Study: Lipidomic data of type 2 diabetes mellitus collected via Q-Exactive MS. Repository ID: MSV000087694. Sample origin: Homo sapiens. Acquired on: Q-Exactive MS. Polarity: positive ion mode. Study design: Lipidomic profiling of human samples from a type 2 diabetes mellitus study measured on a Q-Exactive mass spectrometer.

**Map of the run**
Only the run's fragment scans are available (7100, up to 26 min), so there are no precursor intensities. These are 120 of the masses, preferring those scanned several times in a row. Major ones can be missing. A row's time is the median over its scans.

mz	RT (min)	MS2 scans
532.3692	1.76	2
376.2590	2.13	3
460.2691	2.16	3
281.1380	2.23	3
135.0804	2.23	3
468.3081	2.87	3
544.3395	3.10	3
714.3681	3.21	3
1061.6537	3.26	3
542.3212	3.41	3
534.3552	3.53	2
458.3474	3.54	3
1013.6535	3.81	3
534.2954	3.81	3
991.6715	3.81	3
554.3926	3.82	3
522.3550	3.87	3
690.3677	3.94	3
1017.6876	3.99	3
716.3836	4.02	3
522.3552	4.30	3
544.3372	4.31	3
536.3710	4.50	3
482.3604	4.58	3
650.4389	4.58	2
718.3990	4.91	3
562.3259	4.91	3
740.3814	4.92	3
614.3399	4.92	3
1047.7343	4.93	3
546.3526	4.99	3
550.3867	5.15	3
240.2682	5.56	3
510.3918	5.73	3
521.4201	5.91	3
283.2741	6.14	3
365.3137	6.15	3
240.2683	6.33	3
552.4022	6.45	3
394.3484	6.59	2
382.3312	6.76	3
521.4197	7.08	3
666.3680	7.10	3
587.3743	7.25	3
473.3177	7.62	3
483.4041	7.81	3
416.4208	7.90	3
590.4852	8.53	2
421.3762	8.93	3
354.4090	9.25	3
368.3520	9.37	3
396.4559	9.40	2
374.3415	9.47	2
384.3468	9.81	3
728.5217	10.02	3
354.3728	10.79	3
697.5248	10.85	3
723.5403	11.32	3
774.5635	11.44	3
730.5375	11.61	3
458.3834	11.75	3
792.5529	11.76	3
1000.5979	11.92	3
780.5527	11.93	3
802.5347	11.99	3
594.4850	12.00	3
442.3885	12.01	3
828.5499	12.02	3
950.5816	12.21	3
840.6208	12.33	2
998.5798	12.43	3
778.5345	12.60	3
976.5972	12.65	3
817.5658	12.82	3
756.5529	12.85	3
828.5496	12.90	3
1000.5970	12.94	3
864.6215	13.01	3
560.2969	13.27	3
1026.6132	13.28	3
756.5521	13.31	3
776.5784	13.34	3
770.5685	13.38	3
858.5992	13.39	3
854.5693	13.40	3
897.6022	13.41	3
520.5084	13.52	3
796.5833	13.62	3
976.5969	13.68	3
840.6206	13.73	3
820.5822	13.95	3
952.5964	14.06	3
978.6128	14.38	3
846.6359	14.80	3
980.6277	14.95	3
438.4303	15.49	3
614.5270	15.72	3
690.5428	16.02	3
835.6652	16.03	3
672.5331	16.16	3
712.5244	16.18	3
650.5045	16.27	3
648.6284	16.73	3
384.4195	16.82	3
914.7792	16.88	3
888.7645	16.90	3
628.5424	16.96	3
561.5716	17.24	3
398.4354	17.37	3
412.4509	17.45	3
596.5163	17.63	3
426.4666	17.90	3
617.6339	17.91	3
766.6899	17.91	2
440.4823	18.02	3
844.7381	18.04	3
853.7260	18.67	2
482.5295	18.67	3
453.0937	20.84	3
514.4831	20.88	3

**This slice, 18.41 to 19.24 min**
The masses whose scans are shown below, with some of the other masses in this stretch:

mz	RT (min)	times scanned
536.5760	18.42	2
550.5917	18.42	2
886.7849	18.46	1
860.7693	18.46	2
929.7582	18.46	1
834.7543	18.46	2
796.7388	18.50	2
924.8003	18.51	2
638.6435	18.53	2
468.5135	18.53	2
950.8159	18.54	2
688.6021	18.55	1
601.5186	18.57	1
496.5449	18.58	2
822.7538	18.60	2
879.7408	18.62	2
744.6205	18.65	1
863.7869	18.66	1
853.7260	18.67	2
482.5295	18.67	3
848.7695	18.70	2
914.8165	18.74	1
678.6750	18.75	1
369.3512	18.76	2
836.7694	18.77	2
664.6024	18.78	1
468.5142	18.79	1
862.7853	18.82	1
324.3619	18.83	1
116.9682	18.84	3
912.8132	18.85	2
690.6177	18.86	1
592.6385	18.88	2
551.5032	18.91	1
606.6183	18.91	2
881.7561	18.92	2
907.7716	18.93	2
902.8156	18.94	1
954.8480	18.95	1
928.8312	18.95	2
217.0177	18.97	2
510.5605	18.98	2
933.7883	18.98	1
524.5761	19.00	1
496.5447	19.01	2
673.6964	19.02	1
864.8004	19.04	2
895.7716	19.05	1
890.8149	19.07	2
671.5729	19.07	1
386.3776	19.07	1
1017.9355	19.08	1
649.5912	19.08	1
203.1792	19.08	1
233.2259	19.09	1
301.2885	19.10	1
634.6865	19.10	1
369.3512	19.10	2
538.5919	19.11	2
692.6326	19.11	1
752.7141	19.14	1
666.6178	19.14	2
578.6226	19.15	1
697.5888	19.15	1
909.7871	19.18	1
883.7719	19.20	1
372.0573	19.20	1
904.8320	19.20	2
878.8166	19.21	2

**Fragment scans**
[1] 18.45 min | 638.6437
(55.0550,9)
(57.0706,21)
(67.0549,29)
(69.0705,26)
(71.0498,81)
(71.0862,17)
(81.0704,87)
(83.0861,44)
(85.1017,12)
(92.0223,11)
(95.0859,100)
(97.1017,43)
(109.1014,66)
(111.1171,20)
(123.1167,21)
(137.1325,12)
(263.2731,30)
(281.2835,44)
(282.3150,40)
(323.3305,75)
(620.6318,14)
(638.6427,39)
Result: C41H84NO3+ fits the precursor's mass; [M+H]+ of C41H83NO3. Structure not assigned.
Assigned peaks: 55.0550 C4H7+ | 57.0706 C4H9+ | 67.0549 C5H7+ | 69.0705 C5H9+ | 71.0498 C4H7O+ | 71.0862 C5H11+ | 81.0704 C6H9+ | 83.0861 C6H11+ | 85.1017 C6H13+ | 95.0859 C7H11+ | 97.1017 C7H13+ | 109.1014 C8H13+ | 111.1171 C8H15+ | 123.1167 C9H15+ | 137.1325 C10H17+ | 263.2731 C19H35+ | 323.3305 C22H43O+ | 638.6427 precursor

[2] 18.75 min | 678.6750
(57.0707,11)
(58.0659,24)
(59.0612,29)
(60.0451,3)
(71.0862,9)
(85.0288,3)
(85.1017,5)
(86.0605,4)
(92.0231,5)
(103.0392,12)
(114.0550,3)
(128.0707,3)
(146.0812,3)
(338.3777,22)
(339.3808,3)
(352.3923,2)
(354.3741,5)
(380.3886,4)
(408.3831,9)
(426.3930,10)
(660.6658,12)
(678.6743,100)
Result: Tentative composition C44H88NO3+.
Assigned peaks: 57.0707 C4H9+ | 58.0659 C3H8N+ | 60.0451 C2H6NO+ | 71.0862 C5H11+ | 85.0288 C4H5O2+ | 85.1017 C6H13+ | 86.0605 C4H8NO+ | 103.0392 C4H7O3+ | 114.0550 C5H8NO2+ | 128.0707 C6H10NO2+ | 146.0812 C6H12NO3+ | 354.3741 C23H48NO+ | 380.3886 C25H50NO+ | 660.6658 C44H86NO2+ (loss of H2O) | 678.6743 precursor

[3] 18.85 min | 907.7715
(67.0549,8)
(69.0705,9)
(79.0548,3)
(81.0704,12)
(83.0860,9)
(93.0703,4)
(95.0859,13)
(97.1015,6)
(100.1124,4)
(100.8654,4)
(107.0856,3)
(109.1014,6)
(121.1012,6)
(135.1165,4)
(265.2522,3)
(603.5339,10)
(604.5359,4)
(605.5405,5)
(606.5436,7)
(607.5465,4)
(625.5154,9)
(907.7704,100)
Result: Ion C57H104NaO6+, likely [M+Na]+ of C57H104O6; structure open. Class: Glycerolipids.
Assigned peaks: 67.0549 C5H7+ | 69.0705 C5H9+ | 79.0548 C6H7+ | 81.0704 C6H9+ | 83.0860 C6H11+ | 93.0703 C7H9+ | 95.0859 C7H11+ | 97.1015 C7H13+ | 107.0856 C8H11+ | 109.1014 C8H13+ | 121.1012 C9H13+ | 135.1165 C10H15+ | 603.5339 C37H72NaO4+ | 607.5465 C42H71O2+ | 907.7704 precursor

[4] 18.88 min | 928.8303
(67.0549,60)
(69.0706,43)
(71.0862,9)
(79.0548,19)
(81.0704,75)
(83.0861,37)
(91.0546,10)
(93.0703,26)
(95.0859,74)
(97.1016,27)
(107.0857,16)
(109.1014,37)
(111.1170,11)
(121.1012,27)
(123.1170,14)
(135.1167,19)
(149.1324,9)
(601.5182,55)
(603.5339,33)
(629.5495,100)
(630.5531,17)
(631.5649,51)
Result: Lipid: TG 56:4 (C59H106O6, [M+NH4]+). Only the total of carbons and double bonds is known.
Assigned peaks: 67.0549 C5H7+ | 69.0706 C5H9+ | 71.0862 C5H11+ | 79.0548 C6H7+ | 81.0704 C6H9+ | 83.0861 C6H11+ | 91.0546 C7H7+ | 93.0703 C7H9+ | 95.0859 C7H11+ | 97.1016 C7H13+ | 107.0857 C8H11+ | 109.1014 C8H13+ | 111.1170 C8H15+ | 121.1012 C9H13+ | 123.1170 C9H15+ | 135.1167 C10H15+ | 149.1324 C11H17+

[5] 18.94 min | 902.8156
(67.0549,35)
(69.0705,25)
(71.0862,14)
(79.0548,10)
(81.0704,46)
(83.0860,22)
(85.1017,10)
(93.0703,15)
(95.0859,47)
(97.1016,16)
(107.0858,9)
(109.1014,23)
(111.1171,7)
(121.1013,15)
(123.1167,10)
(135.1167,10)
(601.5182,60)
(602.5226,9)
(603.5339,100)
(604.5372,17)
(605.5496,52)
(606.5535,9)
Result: Comes out with scan 3, and together they fit one molecule, C57H104O6, as [M+Na]+ there and [M+NH4]+ here. triacylglycerol; TG 54:3; C57H104O6; [M+NH4]+.
Assigned peaks: 67.0549 C5H7+ | 69.0705 C5H9+ | 71.0862 C5H11+ | 79.0548 C6H7+ | 81.0704 C6H9+ | 83.0860 C6H11+ | 85.1017 C6H13+ | 93.0703 C7H9+ | 95.0859 C7H11+ | 97.1016 C7H13+ | 107.0858 C8H11+ | 109.1014 C8H13+ | 111.1171 C8H15+ | 121.1013 C9H13+ | 123.1167 C9H15+ | 135.1167 C10H15+

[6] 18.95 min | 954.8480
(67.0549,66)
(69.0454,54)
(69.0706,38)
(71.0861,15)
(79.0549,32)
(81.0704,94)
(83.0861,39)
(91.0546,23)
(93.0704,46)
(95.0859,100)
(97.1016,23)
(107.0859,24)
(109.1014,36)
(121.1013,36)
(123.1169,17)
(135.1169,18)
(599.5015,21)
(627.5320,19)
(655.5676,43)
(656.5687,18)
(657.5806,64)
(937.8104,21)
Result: Tentative composition C61H112NO6+.
Assigned peaks: 67.0549 C5H7+ | 69.0706 C5H9+ | 71.0861 C5H11+ | 79.0549 C6H7+ | 81.0704 C6H9+ | 83.0861 C6H11+ | 91.0546 C7H7+ | 93.0704 C7H9+ | 95.0859 C7H11+ | 97.1016 C7H13+ | 107.0859 C8H11+ | 109.1014 C8H13+ | 121.1013 C9H13+ | 123.1169 C9H15+ | 135.1169 C10H15+ | 655.5676 C43H75O4+

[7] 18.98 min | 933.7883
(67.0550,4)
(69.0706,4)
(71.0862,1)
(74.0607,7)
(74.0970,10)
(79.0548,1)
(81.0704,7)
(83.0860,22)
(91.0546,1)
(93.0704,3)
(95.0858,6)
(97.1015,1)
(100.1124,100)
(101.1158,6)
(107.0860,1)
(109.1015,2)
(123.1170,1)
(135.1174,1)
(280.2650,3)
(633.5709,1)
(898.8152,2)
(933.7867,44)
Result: Elutes with scan 4, and the two masses fit one molecule, C59H106O6, as [M+NH4]+ there and [M+Na]+ here. That would make the ion C59H106NaO6+.

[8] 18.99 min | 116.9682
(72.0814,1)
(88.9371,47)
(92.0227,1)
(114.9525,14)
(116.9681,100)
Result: Likely inorganic or metal-containing ion.

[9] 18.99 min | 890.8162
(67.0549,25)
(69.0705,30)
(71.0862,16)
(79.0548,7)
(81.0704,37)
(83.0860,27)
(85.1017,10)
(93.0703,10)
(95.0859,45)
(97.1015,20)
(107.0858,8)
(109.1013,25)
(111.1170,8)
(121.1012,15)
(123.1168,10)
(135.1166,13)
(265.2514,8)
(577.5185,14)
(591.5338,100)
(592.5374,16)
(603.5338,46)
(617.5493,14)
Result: Level 3: TG 53:2 | C56H104O6 | [M+NH4]+.
Assigned peaks: 67.0549 C5H7+ | 69.0705 C5H9+ | 71.0862 C5H11+ | 79.0548 C6H7+ | 81.0704 C6H9+ | 83.0860 C6H11+ | 85.1017 C6H13+ | 93.0703 C7H9+ | 95.0859 C7H11+ | 97.1015 C7H13+ | 107.0858 C8H11+ | 109.1013 C8H13+ | 111.1170 C8H15+ | 121.1012 C9H13+ | 123.1168 C9H15+ | 135.1166 C10H15+ | 577.5185 C37H69O4+

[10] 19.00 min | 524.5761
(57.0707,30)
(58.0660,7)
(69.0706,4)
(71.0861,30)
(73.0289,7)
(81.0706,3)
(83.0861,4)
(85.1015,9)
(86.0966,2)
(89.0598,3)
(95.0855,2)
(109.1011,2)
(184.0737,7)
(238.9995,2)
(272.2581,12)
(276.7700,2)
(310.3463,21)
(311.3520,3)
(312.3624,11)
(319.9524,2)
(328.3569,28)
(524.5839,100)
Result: Low-mass fragments fit 109.1011 C8H13+, 95.0855 C7H11+, 89.0598 C4H9O2+, 86.0966 C5H12N+, 85.1015 C6H13+, 83.0861 C6H11+, 81.0706 C6H9+, 73.0289 C3H5O2+, 71.0861 C5H11+, 69.0706 C5H9+. No confident formula. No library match.

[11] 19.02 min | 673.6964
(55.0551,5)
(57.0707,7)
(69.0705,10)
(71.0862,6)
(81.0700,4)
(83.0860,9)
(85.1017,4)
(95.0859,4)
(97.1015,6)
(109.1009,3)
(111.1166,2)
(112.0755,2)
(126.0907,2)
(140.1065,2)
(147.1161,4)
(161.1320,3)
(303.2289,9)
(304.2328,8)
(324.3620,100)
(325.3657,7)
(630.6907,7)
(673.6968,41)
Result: Low-mass fragments fit 97.1015 C7H13+, 83.0860 C6H11+, 71.0862 C5H11+, 69.0705 C5H9+. No confident formula. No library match.

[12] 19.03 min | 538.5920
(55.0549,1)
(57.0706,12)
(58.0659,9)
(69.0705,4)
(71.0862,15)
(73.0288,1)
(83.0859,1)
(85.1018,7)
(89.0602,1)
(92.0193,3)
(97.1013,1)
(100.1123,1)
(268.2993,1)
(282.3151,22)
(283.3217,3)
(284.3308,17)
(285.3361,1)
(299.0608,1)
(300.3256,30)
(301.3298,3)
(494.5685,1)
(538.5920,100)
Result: Ion C36H76NO+, likely [M]+ of C36H76NO; structure open.

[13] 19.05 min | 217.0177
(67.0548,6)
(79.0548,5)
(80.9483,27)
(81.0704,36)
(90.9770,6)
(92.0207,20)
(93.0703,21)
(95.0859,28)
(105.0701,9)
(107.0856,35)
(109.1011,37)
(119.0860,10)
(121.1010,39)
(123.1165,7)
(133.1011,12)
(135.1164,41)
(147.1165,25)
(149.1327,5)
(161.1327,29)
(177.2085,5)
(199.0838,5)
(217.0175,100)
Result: Likely inorganic or metal-containing ion. A better scan would help confirm this.

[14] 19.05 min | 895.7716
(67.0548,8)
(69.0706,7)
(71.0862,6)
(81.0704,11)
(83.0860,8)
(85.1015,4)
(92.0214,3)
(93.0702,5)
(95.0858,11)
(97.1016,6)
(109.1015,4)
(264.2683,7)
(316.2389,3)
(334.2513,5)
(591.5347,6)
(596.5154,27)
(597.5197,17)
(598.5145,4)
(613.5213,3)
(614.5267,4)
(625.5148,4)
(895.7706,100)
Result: Elutes with scan 9, and the two masses fit one molecule, C56H104O6, as [M+NH4]+ there and [M+Na]+ here. So this ion is probably C56H104NaO6+.
Assigned peaks: 67.0548 C5H7+ | 69.0706 C5H9+ | 71.0862 C5H11+ | 81.0704 C6H9+ | 83.0860 C6H11+ | 85.1015 C6H13+ | 93.0702 C7H9+ | 95.0858 C7H11+ | 97.1016 C7H13+ | 109.1015 C8H13+ | 334.2513 C21H34O3+• | 596.5154 C38H69NaO3+• | 613.5213 C40H69O4+ | 895.7706 precursor

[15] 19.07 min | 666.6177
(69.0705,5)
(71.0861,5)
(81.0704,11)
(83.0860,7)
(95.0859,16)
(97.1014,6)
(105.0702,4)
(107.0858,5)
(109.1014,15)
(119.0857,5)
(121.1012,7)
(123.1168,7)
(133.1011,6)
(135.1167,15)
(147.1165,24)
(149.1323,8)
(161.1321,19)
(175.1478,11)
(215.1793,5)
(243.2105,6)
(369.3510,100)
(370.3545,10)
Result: cholesteryl ester; CE 18:2; C45H76O2; [M+NH4]+. The chain is known only by its carbons and double bonds.
Assigned peaks: 69.0705 C5H9+ | 71.0861 C5H11+ | 81.0704 C6H9+ | 83.0860 C6H11+ | 95.0859 C7H11+ | 97.1014 C7H13+ | 105.0702 C8H9+ | 107.0858 C8H11+ | 109.1014 C8H13+ | 119.0857 C9H11+ | 121.1012 C9H13+ | 123.1168 C9H15+ | 133.1011 C10H13+ | 135.1167 C10H15+ | 147.1165 C11H15+ | 149.1323 C11H17+ | 161.1321 C12H17+ | 175.1478 C13H19+ | 215.1793 C16H23+ | 243.2105 C18H27+

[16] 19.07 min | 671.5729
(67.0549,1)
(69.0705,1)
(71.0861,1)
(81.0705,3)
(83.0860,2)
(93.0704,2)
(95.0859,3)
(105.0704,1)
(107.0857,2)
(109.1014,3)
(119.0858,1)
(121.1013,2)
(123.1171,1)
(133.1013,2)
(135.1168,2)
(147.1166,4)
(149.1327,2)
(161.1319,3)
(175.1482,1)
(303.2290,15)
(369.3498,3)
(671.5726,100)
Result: Elutes with scan 15, and together they fit one molecule, C45H76O2, as [M+NH4]+ there and [M+Na]+ here. So this ion is probably C45H76NaO2+.
Assigned peaks: 67.0549 C5H7+ | 69.0705 C5H9+ | 71.0861 C5H11+ | 81.0705 C6H9+ | 83.0860 C6H11+ | 93.0704 C7H9+ | 95.0859 C7H11+ | 105.0704 C8H9+ | 107.0857 C8H11+ | 109.1014 C8H13+ | 119.0858 C9H11+ | 121.1013 C9H13+ | 123.1171 C9H15+ | 133.1013 C10H13+ | 135.1168 C10H15+ | 147.1166 C11H15+ | 149.1327 C11H17+ | 161.1319 C12H17+ | 175.1482 C13H19+ | 671.5726 precursor

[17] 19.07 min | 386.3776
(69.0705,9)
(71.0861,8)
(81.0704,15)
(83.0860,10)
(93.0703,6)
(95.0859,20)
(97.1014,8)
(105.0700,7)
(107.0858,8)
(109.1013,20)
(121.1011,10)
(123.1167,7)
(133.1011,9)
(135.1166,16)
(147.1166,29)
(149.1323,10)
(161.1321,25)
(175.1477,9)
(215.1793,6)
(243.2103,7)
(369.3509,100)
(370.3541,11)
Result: Ion formula C27H48N+; adduct and structure open. Class: Steroids and steroid derivatives.
Assigned peaks: 69.0705 C5H9+ | 71.0861 C5H11+ | 81.0704 C6H9+ | 83.0860 C6H11+ | 93.0703 C7H9+ | 95.0859 C7H11+ | 97.1014 C7H13+ | 105.0700 C8H9+ | 107.0858 C8H11+ | 109.1013 C8H13+ | 121.1011 C9H13+ | 123.1167 C9H15+ | 133.1011 C10H13+ | 135.1166 C10H15+ | 147.1166 C11H15+ | 149.1323 C11H17+ | 161.1321 C12H17+ | 175.1477 C13H19+ | 215.1793 C16H23+

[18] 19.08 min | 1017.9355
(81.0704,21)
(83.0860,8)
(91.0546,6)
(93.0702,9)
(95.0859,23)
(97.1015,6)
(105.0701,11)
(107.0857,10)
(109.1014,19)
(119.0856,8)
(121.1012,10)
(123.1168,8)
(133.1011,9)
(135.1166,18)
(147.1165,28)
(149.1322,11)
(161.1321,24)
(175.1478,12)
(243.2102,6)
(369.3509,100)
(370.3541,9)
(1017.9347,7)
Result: Low-mass fragments fit 135.1166 C10H15+, 133.1011 C10H13+, 123.1168 C9H15+, 121.1012 C9H13+, 119.0856 C9H11+, 109.1014 C8H13+, 107.0857 C8H11+, 105.0701 C8H9+, 97.1015 C7H13+, 95.0859 C7H11+, 93.0702 C7H9+, 91.0546 C7H7+, 83.0860 C6H11+, 81.0704 C6H9+. No confident formula. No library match.

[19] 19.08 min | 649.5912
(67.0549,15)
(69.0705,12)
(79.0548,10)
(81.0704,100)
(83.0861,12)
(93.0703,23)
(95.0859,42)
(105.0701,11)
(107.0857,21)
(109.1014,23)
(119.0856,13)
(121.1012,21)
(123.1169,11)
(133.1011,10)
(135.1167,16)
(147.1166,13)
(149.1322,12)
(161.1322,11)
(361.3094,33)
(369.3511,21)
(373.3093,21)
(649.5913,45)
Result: Appears at about the same time as scan 15, and the two masses fit one molecule, C45H76O2, as [M+NH4]+ there and [M+H]+ here. Tentatively the lipid CE 18:2 (C45H76O2, [M+H]+).
Assigned peaks: 67.0549 C5H7+ | 69.0705 C5H9+ | 79.0548 C6H7+ | 81.0704 C6H9+ | 83.0861 C6H11+ | 93.0703 C7H9+ | 95.0859 C7H11+ | 105.0701 C8H9+ | 107.0857 C8H11+ | 109.1014 C8H13+ | 119.0856 C9H11+ | 121.1012 C9H13+ | 123.1169 C9H15+ | 133.1011 C10H13+ | 135.1167 C10H15+ | 147.1166 C11H15+ | 149.1322 C11H17+ | 161.1322 C12H17+ | 649.5913 precursor

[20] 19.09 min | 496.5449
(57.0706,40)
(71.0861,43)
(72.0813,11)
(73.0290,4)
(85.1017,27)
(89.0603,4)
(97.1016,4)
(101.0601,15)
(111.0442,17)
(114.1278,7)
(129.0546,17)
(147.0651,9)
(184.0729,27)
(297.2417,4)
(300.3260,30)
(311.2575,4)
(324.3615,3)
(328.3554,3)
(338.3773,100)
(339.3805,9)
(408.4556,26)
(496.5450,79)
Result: Ion C33H70NO+, likely [M+H]+ of C33H69NO; structure open.

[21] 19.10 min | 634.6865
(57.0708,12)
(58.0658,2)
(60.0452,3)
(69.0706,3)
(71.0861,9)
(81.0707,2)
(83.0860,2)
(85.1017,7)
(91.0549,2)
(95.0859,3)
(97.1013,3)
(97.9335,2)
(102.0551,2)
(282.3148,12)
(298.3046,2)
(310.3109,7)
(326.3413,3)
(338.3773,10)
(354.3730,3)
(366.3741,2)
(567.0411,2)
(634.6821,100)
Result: Low-mass fragments fit 102.0551 C4H8NO2+, 97.1013 C7H13+, 95.0859 C7H11+, 91.0549 C7H7+, 85.1017 C6H13+, 83.0860 C6H11+, 71.0861 C5H11+, 69.0706 C5H9+, 58.0658 C3H8N+. No confident formula. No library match.

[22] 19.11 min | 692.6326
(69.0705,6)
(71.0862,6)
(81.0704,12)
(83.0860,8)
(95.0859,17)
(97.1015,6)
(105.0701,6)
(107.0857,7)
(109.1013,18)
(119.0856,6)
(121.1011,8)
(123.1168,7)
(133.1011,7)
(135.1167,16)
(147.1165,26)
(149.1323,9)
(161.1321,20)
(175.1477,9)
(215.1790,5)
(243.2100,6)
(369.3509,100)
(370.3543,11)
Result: cholesteryl ester; CE 20:3; C47H78O2; [M+NH4]+. The chain is known only by its carbons and double bonds.
Assigned peaks: 69.0705 C5H9+ | 71.0862 C5H11+ | 81.0704 C6H9+ | 83.0860 C6H11+ | 95.0859 C7H11+ | 97.1015 C7H13+ | 105.0701 C8H9+ | 107.0857 C8H11+ | 109.1013 C8H13+ | 119.0856 C9H11+ | 121.1011 C9H13+ | 123.1168 C9H15+ | 133.1011 C10H13+ | 135.1167 C10H15+ | 147.1165 C11H15+ | 149.1323 C11H17+ | 161.1321 C12H17+ | 175.1477 C13H19+ | 215.1790 C16H23+

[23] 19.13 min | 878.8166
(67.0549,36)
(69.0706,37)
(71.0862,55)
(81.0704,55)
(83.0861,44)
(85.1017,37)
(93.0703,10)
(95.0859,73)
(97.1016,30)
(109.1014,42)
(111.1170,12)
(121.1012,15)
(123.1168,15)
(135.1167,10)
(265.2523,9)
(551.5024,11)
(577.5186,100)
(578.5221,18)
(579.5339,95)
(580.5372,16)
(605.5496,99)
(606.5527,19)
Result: triacylglycerol; TG 52:1; C55H104O6; [M+NH4]+. Sum composition; the individual chains are not resolved.
Assigned peaks: 67.0549 C5H7+ | 69.0706 C5H9+ | 71.0862 C5H11+ | 81.0704 C6H9+ | 83.0861 C6H11+ | 85.1017 C6H13+ | 93.0703 C7H9+ | 95.0859 C7H11+ | 97.1016 C7H13+ | 109.1014 C8H13+ | 111.1170 C8H15+ | 121.1012 C9H13+ | 123.1168 C9H15+ | 135.1167 C10H15+ | 265.2523 C18H33O+ | 577.5186 C37H69O4+

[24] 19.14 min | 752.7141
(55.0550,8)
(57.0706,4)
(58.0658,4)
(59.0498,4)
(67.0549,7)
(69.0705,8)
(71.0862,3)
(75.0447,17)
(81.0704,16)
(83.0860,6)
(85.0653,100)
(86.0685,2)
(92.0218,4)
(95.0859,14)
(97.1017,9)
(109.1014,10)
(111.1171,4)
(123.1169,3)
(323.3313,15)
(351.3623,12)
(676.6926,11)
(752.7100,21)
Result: Tentative composition C47H94NO5+.
Assigned peaks: 55.0550 C4H7+ | 67.0549 C5H7+ | 69.0705 C5H9+ | 75.0447 C3H7O2+ | 81.0704 C6H9+ | 83.0860 C6H11+ | 85.0653 C5H9O+ | 95.0859 C7H11+ | 97.1017 C7H13+ | 109.1014 C8H13+ | 111.1171 C8H15+ | 323.3313 C22H43O+ | 351.3623 C24H47O+ | 752.7100 precursor

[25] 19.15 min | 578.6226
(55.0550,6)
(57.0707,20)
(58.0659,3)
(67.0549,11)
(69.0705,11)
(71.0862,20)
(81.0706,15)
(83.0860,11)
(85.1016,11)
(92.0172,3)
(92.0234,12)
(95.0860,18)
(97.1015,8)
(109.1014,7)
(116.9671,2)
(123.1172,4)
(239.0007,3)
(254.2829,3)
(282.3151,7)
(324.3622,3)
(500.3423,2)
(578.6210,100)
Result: Low-mass fragments fit 123.1172 C9H15+, 109.1014 C8H13+, 97.1015 C7H13+, 95.0860 C7H11+, 85.1016 C6H13+, 83.0860 C6H11+, 81.0706 C6H9+, 71.0862 C5H11+, 69.0705 C5H9+, 67.0549 C5H7+. No confident formula. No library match.

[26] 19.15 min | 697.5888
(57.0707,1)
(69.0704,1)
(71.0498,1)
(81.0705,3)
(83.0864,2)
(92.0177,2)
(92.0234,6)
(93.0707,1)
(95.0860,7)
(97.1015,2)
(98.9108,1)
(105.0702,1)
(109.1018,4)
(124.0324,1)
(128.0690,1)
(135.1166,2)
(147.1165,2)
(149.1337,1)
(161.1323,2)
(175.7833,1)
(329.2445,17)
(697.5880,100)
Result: Elutes with scan 22, and together they fit one molecule, C47H78O2, as [M+NH4]+ there and [M+Na]+ here. That would make the ion C47H78NaO2+.
Assigned peaks: 57.0707 C4H9+ | 69.0704 C5H9+ | 71.0498 C4H7O+ | 81.0705 C6H9+ | 83.0864 C6H11+ | 93.0707 C7H9+ | 95.0860 C7H11+ | 97.1015 C7H13+ | 105.0702 C8H9+ | 109.1018 C8H13+ | 135.1166 C10H15+ | 147.1165 C11H15+ | 149.1337 C11H17+ | 161.1323 C12H17+ | 697.5880 precursor

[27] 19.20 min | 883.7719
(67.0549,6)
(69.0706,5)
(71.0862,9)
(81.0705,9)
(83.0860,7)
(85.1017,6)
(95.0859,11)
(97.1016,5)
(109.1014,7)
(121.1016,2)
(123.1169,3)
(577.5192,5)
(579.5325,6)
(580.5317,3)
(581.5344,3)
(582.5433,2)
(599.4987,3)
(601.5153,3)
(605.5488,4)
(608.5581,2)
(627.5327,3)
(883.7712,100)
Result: Elutes with scan 23, and together they fit one molecule, C55H104O6, as [M+NH4]+ there and [M+Na]+ here. So this ion is probably C55H104NaO6+.
Assigned peaks: 67.0549 C5H7+ | 69.0706 C5H9+ | 71.0862 C5H11+ | 81.0705 C6H9+ | 83.0860 C6H11+ | 85.1017 C6H13+ | 95.0859 C7H11+ | 97.1016 C7H13+ | 109.1014 C8H13+ | 121.1016 C9H13+ | 123.1169 C9H15+ | 579.5325 C35H72NaO4+ | 605.5488 C37H74NaO4+ | 627.5327 C39H72NaO4+ | 883.7712 precursor

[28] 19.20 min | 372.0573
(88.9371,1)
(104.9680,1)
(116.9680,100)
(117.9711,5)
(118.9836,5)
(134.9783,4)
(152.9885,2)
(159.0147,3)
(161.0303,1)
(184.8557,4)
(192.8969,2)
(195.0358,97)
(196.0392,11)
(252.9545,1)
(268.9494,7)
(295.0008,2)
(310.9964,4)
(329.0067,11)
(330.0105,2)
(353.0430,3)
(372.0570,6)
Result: Candidate ion formulas, none certain: C16H16FKN3O2S+, score 0.45. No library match.

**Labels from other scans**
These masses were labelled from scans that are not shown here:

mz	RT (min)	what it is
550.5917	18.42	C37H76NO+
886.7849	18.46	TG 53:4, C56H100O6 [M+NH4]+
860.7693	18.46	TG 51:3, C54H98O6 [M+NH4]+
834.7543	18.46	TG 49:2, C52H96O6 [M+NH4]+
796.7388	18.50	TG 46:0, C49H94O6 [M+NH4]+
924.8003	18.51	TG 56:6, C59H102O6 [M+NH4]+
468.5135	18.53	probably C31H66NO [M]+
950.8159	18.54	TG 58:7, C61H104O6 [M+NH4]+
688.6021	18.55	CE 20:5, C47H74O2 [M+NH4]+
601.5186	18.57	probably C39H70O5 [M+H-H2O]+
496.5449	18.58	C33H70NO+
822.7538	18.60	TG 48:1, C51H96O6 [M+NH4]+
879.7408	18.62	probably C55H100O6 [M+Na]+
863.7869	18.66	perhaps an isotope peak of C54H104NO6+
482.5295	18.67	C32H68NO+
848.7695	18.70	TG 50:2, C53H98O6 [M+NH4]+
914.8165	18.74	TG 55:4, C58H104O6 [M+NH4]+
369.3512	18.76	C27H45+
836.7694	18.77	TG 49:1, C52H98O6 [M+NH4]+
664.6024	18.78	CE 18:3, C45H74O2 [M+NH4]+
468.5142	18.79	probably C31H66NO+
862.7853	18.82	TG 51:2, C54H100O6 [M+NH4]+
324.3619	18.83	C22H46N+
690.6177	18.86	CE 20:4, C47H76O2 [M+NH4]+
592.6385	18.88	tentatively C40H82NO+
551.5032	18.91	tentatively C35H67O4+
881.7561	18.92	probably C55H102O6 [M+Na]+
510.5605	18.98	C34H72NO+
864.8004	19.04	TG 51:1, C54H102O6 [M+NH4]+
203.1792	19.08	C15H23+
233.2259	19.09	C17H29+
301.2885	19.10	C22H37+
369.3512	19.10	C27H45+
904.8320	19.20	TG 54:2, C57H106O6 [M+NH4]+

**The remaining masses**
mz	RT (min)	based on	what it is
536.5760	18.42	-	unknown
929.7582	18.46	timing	probably [M+Na]+ of the molecule that gives 924.8003 (TG 56:6)
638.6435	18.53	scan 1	probably C41H83NO3 [M+H]+
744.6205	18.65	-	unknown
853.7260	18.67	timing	probably [M+Na]+ of the molecule that gives 848.7695 (TG 50:2)
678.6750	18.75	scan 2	tentatively C44H88NO3+
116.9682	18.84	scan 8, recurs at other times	probably an inorganic or metal-containing ion (perhaps background, or a peak's tail)
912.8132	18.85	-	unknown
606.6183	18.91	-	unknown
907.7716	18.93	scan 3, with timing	probably [M+Na]+ of the molecule that gives 902.8156 (TG 54:3)
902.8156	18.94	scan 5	TG 54:3, C57H104O6 [M+NH4]+
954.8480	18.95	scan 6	tentatively C61H112NO6+
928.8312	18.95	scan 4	TG 56:4, C59H106O6 [M+NH4]+
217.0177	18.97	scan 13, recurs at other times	probably an inorganic or metal-containing ion (perhaps background, or a peak's tail)
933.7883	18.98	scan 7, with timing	probably [M+Na]+ of the molecule that gives 928.8312 (TG 56:4)
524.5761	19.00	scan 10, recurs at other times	unknown (perhaps background, or a peak's tail)
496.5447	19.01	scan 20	probably C33H69NO [M+H]+
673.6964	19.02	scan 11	unknown
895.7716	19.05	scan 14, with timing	probably [M+Na]+ of the molecule that gives 890.8149 (TG 53:2)
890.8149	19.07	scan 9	TG 53:2, C56H104O6 [M+NH4]+
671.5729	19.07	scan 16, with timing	probably [M+Na]+ of the molecule that gives 666.6178 (CE 18:2)
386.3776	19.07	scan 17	C27H48N+
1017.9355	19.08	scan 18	unknown
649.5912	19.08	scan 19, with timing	probably [M+H]+ of the molecule that gives 666.6178 (CE 18:2)
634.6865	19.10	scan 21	unknown
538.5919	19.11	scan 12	probably C36H76NO [M]+
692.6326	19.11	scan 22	CE 20:3, C47H78O2 [M+NH4]+
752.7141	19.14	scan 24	tentatively C47H94NO5+
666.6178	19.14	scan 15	CE 18:2, C45H76O2 [M+NH4]+
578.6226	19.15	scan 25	unknown
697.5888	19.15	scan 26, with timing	probably [M+Na]+ of the molecule that gives 692.6326 (CE 20:3)
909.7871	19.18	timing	probably [M+Na]+ of the molecule that gives 904.8320 (TG 54:2)
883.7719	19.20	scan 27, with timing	probably [M+Na]+ of the molecule that gives 878.8166 (TG 52:1)
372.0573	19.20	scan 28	unknown
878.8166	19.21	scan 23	TG 52:1, C55H104O6 [M+NH4]+

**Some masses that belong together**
- At 18.51 min, 2 masses probably come from one molecule, TG 56:6 (C59H102O6): 924.8003 [M+NH4]+ and 929.7582 [M+Na]+.
- At 18.70 min, 2 masses probably come from one molecule, TG 50:2 (C53H98O6): 848.7695 [M+NH4]+ and 853.7260 [M+Na]+.
- At 18.94 min, 2 masses probably come from one molecule, TG 54:3 (C57H104O6): 902.8156 [M+NH4]+ and 907.7716 [M+Na]+.
- At 18.95 min, 2 masses probably come from one molecule, TG 56:4 (C59H106O6): 928.8312 [M+NH4]+ and 933.7883 [M+Na]+.
- At 19.07 min, 2 masses probably come from one molecule, TG 53:2 (C56H104O6): 890.8149 [M+NH4]+ and 895.7716 [M+Na]+.
- At 19.11 min, 2 masses probably come from one molecule, CE 20:3 (C47H78O2): 692.6326 [M+NH4]+ and 697.5888 [M+Na]+.
- At 19.14 min, 3 masses probably come from one molecule, CE 18:2 (C45H76O2): 666.6178 [M+NH4]+, 649.5912 [M+H]+ and 671.5729 [M+Na]+.
- At 19.20 min, 2 masses probably come from one molecule, TG 54:2 (C57H106O6): 904.8320 [M+NH4]+ and 909.7871 [M+Na]+.
- At 19.21 min, 2 masses probably come from one molecule, TG 52:1 (C55H104O6): 878.8166 [M+NH4]+ and 883.7719 [M+Na]+.